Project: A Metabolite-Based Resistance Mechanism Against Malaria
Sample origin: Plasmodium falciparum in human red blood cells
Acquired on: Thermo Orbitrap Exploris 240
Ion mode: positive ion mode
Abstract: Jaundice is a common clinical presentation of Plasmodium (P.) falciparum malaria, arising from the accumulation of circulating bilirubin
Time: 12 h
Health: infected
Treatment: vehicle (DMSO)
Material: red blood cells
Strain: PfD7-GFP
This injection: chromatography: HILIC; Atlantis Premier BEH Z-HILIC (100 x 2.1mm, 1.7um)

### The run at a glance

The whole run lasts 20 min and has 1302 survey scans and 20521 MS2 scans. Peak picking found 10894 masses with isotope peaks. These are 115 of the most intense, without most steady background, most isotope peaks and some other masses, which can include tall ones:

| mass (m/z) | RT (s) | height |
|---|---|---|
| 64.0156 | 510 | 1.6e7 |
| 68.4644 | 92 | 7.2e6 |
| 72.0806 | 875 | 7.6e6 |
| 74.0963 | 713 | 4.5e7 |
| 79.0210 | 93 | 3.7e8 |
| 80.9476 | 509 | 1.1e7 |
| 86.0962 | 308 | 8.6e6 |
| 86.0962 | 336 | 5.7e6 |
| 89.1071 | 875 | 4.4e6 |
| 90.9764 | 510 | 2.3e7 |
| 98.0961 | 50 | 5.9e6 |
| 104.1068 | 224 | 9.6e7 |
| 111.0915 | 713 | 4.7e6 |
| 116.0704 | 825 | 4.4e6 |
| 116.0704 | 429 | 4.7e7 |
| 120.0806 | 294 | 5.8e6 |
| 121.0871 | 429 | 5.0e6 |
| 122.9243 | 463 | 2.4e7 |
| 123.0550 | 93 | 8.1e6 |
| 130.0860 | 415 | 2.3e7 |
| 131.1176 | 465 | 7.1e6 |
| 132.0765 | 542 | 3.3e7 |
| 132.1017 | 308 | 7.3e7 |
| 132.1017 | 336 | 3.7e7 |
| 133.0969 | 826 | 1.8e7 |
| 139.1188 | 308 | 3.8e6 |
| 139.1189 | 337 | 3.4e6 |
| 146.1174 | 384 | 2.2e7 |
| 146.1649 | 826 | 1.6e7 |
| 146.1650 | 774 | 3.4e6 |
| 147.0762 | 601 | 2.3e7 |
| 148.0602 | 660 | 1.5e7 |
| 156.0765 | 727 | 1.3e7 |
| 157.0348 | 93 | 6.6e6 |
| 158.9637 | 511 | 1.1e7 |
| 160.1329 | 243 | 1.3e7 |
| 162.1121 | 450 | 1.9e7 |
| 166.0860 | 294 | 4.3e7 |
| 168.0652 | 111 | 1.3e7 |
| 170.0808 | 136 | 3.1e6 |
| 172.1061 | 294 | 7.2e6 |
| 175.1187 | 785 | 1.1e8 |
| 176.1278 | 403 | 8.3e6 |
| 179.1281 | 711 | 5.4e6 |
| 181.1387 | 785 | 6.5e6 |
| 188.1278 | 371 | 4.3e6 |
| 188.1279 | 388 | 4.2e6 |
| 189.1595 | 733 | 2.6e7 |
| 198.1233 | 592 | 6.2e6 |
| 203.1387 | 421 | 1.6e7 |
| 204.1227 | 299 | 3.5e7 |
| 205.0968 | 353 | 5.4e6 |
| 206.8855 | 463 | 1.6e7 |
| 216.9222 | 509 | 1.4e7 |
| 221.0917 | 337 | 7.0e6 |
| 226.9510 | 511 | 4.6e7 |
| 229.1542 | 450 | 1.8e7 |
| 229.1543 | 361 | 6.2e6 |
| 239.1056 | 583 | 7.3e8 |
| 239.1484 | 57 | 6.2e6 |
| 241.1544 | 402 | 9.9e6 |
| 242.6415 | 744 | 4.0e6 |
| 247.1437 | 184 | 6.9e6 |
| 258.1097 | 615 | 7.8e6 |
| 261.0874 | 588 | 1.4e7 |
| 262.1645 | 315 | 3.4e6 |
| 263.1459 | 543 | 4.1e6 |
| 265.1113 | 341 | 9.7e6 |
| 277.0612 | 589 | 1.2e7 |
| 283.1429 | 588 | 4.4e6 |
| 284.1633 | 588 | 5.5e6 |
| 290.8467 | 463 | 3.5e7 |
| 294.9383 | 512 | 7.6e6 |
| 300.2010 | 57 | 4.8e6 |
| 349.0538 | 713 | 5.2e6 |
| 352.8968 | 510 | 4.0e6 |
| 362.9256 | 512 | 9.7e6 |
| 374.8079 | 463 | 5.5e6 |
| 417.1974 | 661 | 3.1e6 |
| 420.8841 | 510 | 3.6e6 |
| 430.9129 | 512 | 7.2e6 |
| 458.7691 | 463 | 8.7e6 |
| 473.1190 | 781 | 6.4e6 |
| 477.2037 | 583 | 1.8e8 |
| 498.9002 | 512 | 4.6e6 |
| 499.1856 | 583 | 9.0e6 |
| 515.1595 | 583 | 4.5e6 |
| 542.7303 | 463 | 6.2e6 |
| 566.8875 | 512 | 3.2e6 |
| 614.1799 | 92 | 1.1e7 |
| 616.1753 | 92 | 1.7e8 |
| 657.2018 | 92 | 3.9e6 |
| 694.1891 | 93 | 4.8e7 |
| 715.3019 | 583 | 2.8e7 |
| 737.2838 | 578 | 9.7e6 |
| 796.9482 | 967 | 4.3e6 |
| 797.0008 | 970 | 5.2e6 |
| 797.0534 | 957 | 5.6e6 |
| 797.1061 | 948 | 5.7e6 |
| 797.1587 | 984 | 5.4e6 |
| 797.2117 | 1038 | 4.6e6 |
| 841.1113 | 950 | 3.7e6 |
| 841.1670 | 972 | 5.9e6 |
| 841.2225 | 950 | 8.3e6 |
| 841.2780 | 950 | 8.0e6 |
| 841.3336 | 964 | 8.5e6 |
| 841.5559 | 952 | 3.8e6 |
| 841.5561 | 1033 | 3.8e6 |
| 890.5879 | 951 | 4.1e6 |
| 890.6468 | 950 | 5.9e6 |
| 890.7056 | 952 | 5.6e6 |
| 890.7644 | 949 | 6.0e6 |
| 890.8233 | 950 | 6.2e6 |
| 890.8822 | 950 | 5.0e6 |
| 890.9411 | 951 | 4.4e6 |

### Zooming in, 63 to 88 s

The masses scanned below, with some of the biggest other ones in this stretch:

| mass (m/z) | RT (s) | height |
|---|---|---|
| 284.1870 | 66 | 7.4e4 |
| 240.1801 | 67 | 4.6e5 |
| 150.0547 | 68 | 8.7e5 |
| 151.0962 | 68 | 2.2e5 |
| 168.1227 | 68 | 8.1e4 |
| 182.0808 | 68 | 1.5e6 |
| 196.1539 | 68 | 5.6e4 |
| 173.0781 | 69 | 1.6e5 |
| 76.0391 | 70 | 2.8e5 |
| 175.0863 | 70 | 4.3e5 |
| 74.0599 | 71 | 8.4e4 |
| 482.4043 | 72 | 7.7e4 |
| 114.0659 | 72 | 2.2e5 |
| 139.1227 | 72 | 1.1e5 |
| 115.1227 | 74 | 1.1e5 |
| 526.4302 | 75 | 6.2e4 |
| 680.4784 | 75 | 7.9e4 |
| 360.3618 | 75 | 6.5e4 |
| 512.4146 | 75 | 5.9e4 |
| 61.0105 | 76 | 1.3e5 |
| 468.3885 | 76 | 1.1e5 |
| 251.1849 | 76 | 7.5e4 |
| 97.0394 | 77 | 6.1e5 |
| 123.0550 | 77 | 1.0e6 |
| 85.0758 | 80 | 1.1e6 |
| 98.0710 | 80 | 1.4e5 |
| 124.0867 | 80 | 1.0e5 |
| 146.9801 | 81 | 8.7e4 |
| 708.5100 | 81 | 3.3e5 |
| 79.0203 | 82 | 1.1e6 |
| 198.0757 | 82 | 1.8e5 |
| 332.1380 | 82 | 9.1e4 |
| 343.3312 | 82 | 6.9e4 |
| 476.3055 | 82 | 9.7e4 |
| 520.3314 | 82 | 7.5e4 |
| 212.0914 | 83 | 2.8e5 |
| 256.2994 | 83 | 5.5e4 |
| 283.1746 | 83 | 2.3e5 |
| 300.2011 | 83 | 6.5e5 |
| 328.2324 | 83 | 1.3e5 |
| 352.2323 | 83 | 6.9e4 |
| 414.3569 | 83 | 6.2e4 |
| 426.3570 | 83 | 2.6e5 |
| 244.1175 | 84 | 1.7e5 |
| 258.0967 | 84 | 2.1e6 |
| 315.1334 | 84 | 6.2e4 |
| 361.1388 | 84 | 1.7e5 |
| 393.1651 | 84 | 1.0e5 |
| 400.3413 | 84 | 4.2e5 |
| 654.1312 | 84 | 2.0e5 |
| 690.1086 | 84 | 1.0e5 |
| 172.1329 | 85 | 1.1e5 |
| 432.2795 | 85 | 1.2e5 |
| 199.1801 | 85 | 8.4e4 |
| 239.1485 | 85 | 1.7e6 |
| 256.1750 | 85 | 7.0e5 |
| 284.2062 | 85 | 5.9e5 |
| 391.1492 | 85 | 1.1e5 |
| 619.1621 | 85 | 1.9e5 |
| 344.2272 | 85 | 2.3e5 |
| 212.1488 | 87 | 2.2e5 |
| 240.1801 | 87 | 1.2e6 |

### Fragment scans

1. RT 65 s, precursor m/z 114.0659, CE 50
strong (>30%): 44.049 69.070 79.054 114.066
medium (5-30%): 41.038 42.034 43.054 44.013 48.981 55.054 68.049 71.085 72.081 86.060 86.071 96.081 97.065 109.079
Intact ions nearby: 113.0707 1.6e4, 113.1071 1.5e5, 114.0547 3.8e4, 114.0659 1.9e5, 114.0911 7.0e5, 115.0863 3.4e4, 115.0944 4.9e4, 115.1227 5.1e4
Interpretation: C4H8N3O+; most likely C4H7N3O as [M+H]+. No structure assigned. (p = 0.98).
Peak assignments:
- m/z 114.066 precursor
- m/z 86.071 C3H8N3+ loss of CO
- m/z 44.049 C2H6N+ loss of C2H2N2O
- m/z 44.013 CH2NO+ loss of C3H6N2
- m/z 43.054 C3H7+ loss of CHN3O
- m/z 42.034 C2H4N+ loss of C2H4N2O
- m/z 41.038 C3H5+ loss of CH3N3O
Structure candidates for C4H7N3O [M+H]+, most likely first:
- 49% Creatinine, CN1CC(=O)NC1=N
- 51% not listed

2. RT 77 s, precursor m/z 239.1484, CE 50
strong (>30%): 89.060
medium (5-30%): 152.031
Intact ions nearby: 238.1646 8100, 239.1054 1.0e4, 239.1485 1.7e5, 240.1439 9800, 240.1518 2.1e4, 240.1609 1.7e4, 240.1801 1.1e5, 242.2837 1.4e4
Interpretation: The ion is C10H23O6+. A better scan would help confirm this. (p = 0.95).
Peak assignments:
- m/z 89.060 C4H9O2+
Structure candidates for C10H22O6 [M+H]+, most likely first:
- 42% pentaethylene glycol, OCCOCCOCCOCCOCCO
- 58% not listed

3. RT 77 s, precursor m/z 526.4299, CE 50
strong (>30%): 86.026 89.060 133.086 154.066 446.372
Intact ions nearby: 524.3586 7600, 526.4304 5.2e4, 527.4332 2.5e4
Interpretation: Best ion formula, uncertain: C27H60NO8+. A better scan would help confirm this. (p = 0.70)

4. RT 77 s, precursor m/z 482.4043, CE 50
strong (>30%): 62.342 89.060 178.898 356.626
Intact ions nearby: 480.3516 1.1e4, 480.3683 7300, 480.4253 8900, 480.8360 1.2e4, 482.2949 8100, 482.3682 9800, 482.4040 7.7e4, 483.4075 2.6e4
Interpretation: The ion is C25H56NO7+. A better scan would help confirm this. Much of the strong signal is not assigned to this ion.

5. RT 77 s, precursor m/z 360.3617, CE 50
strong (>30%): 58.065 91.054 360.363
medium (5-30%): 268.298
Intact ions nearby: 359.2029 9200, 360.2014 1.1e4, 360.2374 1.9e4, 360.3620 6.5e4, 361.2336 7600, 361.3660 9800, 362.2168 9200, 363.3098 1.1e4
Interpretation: [M]+ of C25H46N; a weak lead is Cetalkonium, CCCCCCCCCCCCCCCC[N+](C)(C)Cc1ccccc1 or something close to it. (p = 0.56). Class: Benzene and substituted derivatives.
Peak assignments:
- m/z 360.363 precursor
- m/z 91.054 C7H7+
- m/z 58.065 C3H8N+

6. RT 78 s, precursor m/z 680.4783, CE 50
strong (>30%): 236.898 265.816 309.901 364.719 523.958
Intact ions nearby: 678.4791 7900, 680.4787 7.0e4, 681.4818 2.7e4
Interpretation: Best ion formula, uncertain: C42H67NO4P+. This ion alone may not settle the call. Much of the strong signal is not assigned to this ion.

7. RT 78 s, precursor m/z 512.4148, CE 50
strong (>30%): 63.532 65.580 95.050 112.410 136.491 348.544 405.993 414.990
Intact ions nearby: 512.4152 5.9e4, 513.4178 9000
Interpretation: Best ion formula, uncertain: C26H58NO8+. A better scan would help confirm this. Much of the strong signal is not assigned to this ion.

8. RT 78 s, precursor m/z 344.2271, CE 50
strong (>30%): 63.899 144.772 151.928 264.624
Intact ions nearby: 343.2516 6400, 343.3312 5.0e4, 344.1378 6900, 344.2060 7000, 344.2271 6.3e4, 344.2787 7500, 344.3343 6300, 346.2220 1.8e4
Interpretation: Best ion formula, uncertain: C14H34NO8+. A better scan would help confirm this. Much of the strong signal is not assigned to this ion.

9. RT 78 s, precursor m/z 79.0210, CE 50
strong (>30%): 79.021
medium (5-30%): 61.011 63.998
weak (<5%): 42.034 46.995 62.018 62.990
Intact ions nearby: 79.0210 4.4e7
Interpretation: [M+H]+ of C2H6OS, probably Dimethyl sulfoxide, C[S+](C)[O-]. (p = 0.77).
Peak assignments:
- m/z 79.021 precursor
- m/z 62.990 CH3OS+ loss of CH4
- m/z 61.011 C2H5S+ loss of H2O
Structure candidates for C2H6OS [M+H]+, most likely first:
- 77% Dimethyl sulfoxide, C[S+](C)[O-]
- 23% not listed

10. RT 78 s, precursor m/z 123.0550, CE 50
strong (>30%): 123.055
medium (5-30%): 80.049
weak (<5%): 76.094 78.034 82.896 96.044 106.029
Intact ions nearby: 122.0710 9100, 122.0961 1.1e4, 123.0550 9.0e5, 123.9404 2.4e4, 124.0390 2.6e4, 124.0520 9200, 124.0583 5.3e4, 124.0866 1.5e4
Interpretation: [M+H]+ of C6H6N2O; probably Nicotinamide, NC(=O)c1cccnc1 or a near isomer. (p = 0.72). Class: Pyridines and derivatives.
Peak assignments:
- m/z 123.055 precursor
- m/z 106.029 C6H4NO+ loss of NH3
- m/z 96.044 C5H6NO+ loss of HCN
- m/z 80.049 C5H6N+ loss of HNCO
- m/z 78.034 C5H4N+ loss of CH3NO
Structure candidates for C6H6N2O [M+H]+, most likely first:
- 45% Nicotinamide, NC(=O)c1cccnc1
- 55% not listed

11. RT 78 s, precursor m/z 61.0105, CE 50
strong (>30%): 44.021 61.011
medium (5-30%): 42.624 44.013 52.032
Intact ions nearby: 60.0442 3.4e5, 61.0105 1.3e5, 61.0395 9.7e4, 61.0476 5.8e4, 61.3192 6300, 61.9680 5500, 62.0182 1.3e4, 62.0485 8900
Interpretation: Best ion formula, uncertain: C2H5S+. This ion alone may not settle the call. The spectrum may be mixed.

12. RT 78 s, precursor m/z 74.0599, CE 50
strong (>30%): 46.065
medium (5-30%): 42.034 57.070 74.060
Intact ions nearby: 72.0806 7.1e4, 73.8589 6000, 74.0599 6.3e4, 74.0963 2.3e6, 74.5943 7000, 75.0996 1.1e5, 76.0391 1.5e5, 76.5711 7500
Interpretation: C3H8NO+; most likely C3H7NO as [M+H]+. No structure assigned. (p = 0.83) The spectrum may be mixed.
Peak assignments:
- m/z 74.060 precursor
- m/z 46.065 C2H8N+ loss of CO
- m/z 42.034 C2H4N+ loss of CH4O
Structure candidates for C3H7NO [M+H]+, most likely first:
- 38% Dimethylformamide, CN(C)C=O
- 9% N-Methylacetamide, CNC(C)=O
- 8% 2-methyloxiran-2-amine, CC1(N)CO1
- 45% not listed

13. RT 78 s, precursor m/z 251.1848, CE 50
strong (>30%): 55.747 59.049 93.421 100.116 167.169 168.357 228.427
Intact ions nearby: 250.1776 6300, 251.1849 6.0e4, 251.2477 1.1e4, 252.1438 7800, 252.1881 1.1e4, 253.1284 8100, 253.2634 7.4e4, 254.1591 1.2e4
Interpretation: Best ion formula, uncertain: C12H27O5+. Much of the strong signal is not assigned to this ion.

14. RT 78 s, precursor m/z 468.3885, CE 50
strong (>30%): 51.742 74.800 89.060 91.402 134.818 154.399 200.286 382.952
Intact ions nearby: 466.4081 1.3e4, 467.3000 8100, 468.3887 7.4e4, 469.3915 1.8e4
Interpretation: The ion is C24H54NO7+. A better scan would help confirm this. Much of the strong signal is not assigned to this ion.

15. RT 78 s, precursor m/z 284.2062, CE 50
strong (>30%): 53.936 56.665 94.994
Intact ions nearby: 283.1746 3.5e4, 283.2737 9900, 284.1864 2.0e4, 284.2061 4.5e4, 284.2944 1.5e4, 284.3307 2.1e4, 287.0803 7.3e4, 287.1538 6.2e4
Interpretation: Best ion formula, uncertain: C12H30NO6+. A better scan would help confirm this. Much of the strong signal is not assigned to this ion. The spectrum may be mixed.

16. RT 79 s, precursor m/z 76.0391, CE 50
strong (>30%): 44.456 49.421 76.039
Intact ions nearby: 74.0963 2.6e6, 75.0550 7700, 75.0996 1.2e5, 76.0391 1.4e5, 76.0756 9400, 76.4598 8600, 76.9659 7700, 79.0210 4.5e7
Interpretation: Best ion formula, uncertain: C2H6NO2+. A better scan would help confirm this. Much of the strong signal is not assigned to this ion.

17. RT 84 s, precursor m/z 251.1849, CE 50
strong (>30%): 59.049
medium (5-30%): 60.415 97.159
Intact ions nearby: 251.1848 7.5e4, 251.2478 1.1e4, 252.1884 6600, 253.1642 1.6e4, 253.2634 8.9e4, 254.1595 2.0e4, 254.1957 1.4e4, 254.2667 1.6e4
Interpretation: The ion is C12H27O5+. A better scan would help confirm this. (p = 0.94).
Peak assignments:
- m/z 59.049 C3H7O+
Structure candidates for C12H26O5 [M+H]+, most likely first:
- 30% Tetrapropylene glycol, CC(O)COC(C)COC(C)COC(C)CO
- 70% not listed

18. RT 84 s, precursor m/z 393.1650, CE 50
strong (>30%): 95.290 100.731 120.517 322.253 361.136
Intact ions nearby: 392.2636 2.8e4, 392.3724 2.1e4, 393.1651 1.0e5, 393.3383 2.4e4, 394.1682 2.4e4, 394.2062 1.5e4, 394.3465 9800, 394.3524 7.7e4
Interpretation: Best ion formula, uncertain: C19H25N2O7+. A better scan would help confirm this. Much of the strong signal is not assigned to this ion.

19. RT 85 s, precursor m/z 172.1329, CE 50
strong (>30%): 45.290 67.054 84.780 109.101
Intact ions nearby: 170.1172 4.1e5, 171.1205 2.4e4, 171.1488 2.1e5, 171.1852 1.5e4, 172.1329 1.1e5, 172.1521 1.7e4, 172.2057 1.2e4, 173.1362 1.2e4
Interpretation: The ion is C9H18NO2+. (p = 1.00).
Peak assignments:
- m/z 109.101 C8H13+ loss of CH5NO2
- m/z 67.054 C5H7+

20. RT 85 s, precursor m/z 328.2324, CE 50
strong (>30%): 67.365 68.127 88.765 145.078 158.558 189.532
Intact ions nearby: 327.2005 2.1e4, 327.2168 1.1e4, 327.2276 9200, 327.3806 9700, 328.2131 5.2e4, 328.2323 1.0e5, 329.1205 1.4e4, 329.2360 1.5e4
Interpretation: The ion is C14H34NO7+. A better scan would help confirm this. Much of the strong signal is not assigned to this ion.

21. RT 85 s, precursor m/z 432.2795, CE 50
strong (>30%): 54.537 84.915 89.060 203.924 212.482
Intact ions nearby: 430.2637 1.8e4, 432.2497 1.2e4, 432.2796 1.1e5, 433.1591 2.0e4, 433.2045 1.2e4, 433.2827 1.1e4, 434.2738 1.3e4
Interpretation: The ion is C18H42NO10+. A better scan would help confirm this. Much of the strong signal is not assigned to this ion.

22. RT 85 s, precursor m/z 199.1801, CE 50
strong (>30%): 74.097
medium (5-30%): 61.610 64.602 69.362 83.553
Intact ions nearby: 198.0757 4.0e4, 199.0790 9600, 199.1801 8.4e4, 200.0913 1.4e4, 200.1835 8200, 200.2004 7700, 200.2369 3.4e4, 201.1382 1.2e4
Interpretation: The ion is C11H23N2O+. A better scan would help confirm this.

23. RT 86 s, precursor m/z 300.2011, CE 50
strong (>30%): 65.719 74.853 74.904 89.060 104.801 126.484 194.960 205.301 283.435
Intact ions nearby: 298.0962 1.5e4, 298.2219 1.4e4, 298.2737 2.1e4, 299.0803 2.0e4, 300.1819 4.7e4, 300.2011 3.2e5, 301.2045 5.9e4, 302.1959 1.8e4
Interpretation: The ion is C12H30NO7+. A better scan would help confirm this. Much of the strong signal is not assigned to this ion.

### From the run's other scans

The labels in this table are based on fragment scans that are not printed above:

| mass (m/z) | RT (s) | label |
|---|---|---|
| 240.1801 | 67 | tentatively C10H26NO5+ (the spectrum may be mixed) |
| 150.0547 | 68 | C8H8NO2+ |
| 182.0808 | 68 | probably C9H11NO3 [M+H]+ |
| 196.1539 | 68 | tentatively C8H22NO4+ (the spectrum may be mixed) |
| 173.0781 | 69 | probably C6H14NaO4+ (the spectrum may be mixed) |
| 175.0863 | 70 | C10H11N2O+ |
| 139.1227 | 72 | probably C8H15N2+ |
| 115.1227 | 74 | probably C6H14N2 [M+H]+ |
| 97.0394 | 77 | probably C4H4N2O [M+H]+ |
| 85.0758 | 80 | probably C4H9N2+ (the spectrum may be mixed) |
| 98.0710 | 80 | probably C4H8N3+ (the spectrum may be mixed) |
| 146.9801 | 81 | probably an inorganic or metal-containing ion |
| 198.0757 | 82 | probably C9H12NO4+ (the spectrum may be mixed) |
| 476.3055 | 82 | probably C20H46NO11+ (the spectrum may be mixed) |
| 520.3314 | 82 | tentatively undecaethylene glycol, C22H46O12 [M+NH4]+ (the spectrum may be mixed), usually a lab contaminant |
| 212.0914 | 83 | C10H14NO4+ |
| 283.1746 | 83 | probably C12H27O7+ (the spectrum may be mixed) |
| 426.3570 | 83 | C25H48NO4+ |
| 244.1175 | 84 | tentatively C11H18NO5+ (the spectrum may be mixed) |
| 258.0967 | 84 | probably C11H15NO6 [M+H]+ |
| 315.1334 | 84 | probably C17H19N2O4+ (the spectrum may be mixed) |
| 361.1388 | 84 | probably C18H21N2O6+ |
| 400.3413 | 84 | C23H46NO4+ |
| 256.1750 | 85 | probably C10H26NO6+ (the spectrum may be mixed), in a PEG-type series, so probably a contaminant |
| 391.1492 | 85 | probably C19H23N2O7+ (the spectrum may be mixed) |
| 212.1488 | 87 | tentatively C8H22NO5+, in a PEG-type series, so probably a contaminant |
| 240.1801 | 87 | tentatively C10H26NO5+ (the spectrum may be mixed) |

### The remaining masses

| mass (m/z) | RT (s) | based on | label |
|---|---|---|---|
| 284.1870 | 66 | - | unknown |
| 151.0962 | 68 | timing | probably [M+H]+ of the molecule that gives 173.0781 (C6H14O4) |
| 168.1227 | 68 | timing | probably [M+NH4]+ of the molecule that gives 173.0781 (C6H14O4) |
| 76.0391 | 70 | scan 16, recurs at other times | tentatively C2H6NO2+ (the spectrum may be mixed) (perhaps background, or a peak's tail) |
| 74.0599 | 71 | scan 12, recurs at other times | probably C3H7NO [M+H]+ (the spectrum may be mixed) (perhaps background, or a peak's tail) |
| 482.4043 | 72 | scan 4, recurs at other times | probably C25H56NO7+ (the spectrum may be mixed) (perhaps background, or a peak's tail) |
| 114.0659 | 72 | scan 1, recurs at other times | probably C4H7N3O [M+H]+ (perhaps background, or a peak's tail) |
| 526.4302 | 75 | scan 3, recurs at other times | tentatively C27H60NO8+ (perhaps background, or a peak's tail) |
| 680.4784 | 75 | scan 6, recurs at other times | tentatively C42H67NO4P+ (the spectrum may be mixed) (perhaps background, or a peak's tail) |
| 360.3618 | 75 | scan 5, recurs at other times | tentatively Cetalkonium or an isomer, C25H46N [M]+, usually a lab contaminant (perhaps background, or a peak's tail) |
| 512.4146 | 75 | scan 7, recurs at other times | tentatively C26H58NO8+ (the spectrum may be mixed) (perhaps background, or a peak's tail) |
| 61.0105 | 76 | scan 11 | tentatively C2H5S+ (the spectrum may be mixed) |
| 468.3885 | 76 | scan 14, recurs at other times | probably C24H54NO7+ (the spectrum may be mixed) (perhaps background, or a peak's tail) |
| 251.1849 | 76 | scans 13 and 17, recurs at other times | tentatively C12H27O5+ (the spectrum may be mixed) (perhaps background, or a peak's tail) |
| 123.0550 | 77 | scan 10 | likely Nicotinamide or an isomer, C6H6N2O [M+H]+ |
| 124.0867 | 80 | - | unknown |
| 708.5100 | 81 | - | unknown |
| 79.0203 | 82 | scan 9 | likely Dimethyl sulfoxide, C2H6OS [M+H]+, usually a lab contaminant |
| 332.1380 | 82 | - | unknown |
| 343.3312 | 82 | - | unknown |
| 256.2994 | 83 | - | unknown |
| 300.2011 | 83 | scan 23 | probably C12H30NO7+ (the spectrum may be mixed), in a PEG-type series, so probably a contaminant |
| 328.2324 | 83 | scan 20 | probably C14H34NO7+ (the spectrum may be mixed) |
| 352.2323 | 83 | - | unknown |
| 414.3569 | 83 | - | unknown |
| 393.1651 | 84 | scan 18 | tentatively C19H25N2O7+ (the spectrum may be mixed) |
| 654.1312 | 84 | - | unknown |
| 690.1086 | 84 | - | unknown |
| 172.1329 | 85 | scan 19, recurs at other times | C9H18NO2+ (perhaps background, or a peak's tail) |
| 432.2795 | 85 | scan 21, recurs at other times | probably C18H42NO10+ (the spectrum may be mixed) (perhaps background, or a peak's tail) |
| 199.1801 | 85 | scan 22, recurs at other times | probably C11H23N2O+ (perhaps background, or a peak's tail) |
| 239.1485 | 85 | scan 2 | probably C10H23O6+ |
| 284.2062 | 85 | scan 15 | tentatively C12H30NO6+ (the spectrum may be mixed) |
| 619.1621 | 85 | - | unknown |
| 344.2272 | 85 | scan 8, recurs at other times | tentatively C14H34NO8+ (the spectrum may be mixed) (perhaps background, or a peak's tail) |

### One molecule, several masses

- At 69 s, 3 masses probably come from one molecule, C6H14O4: 173.0781 [M+Na]+, 151.0962 [M+H]+ and 168.1227 [M+NH4]+.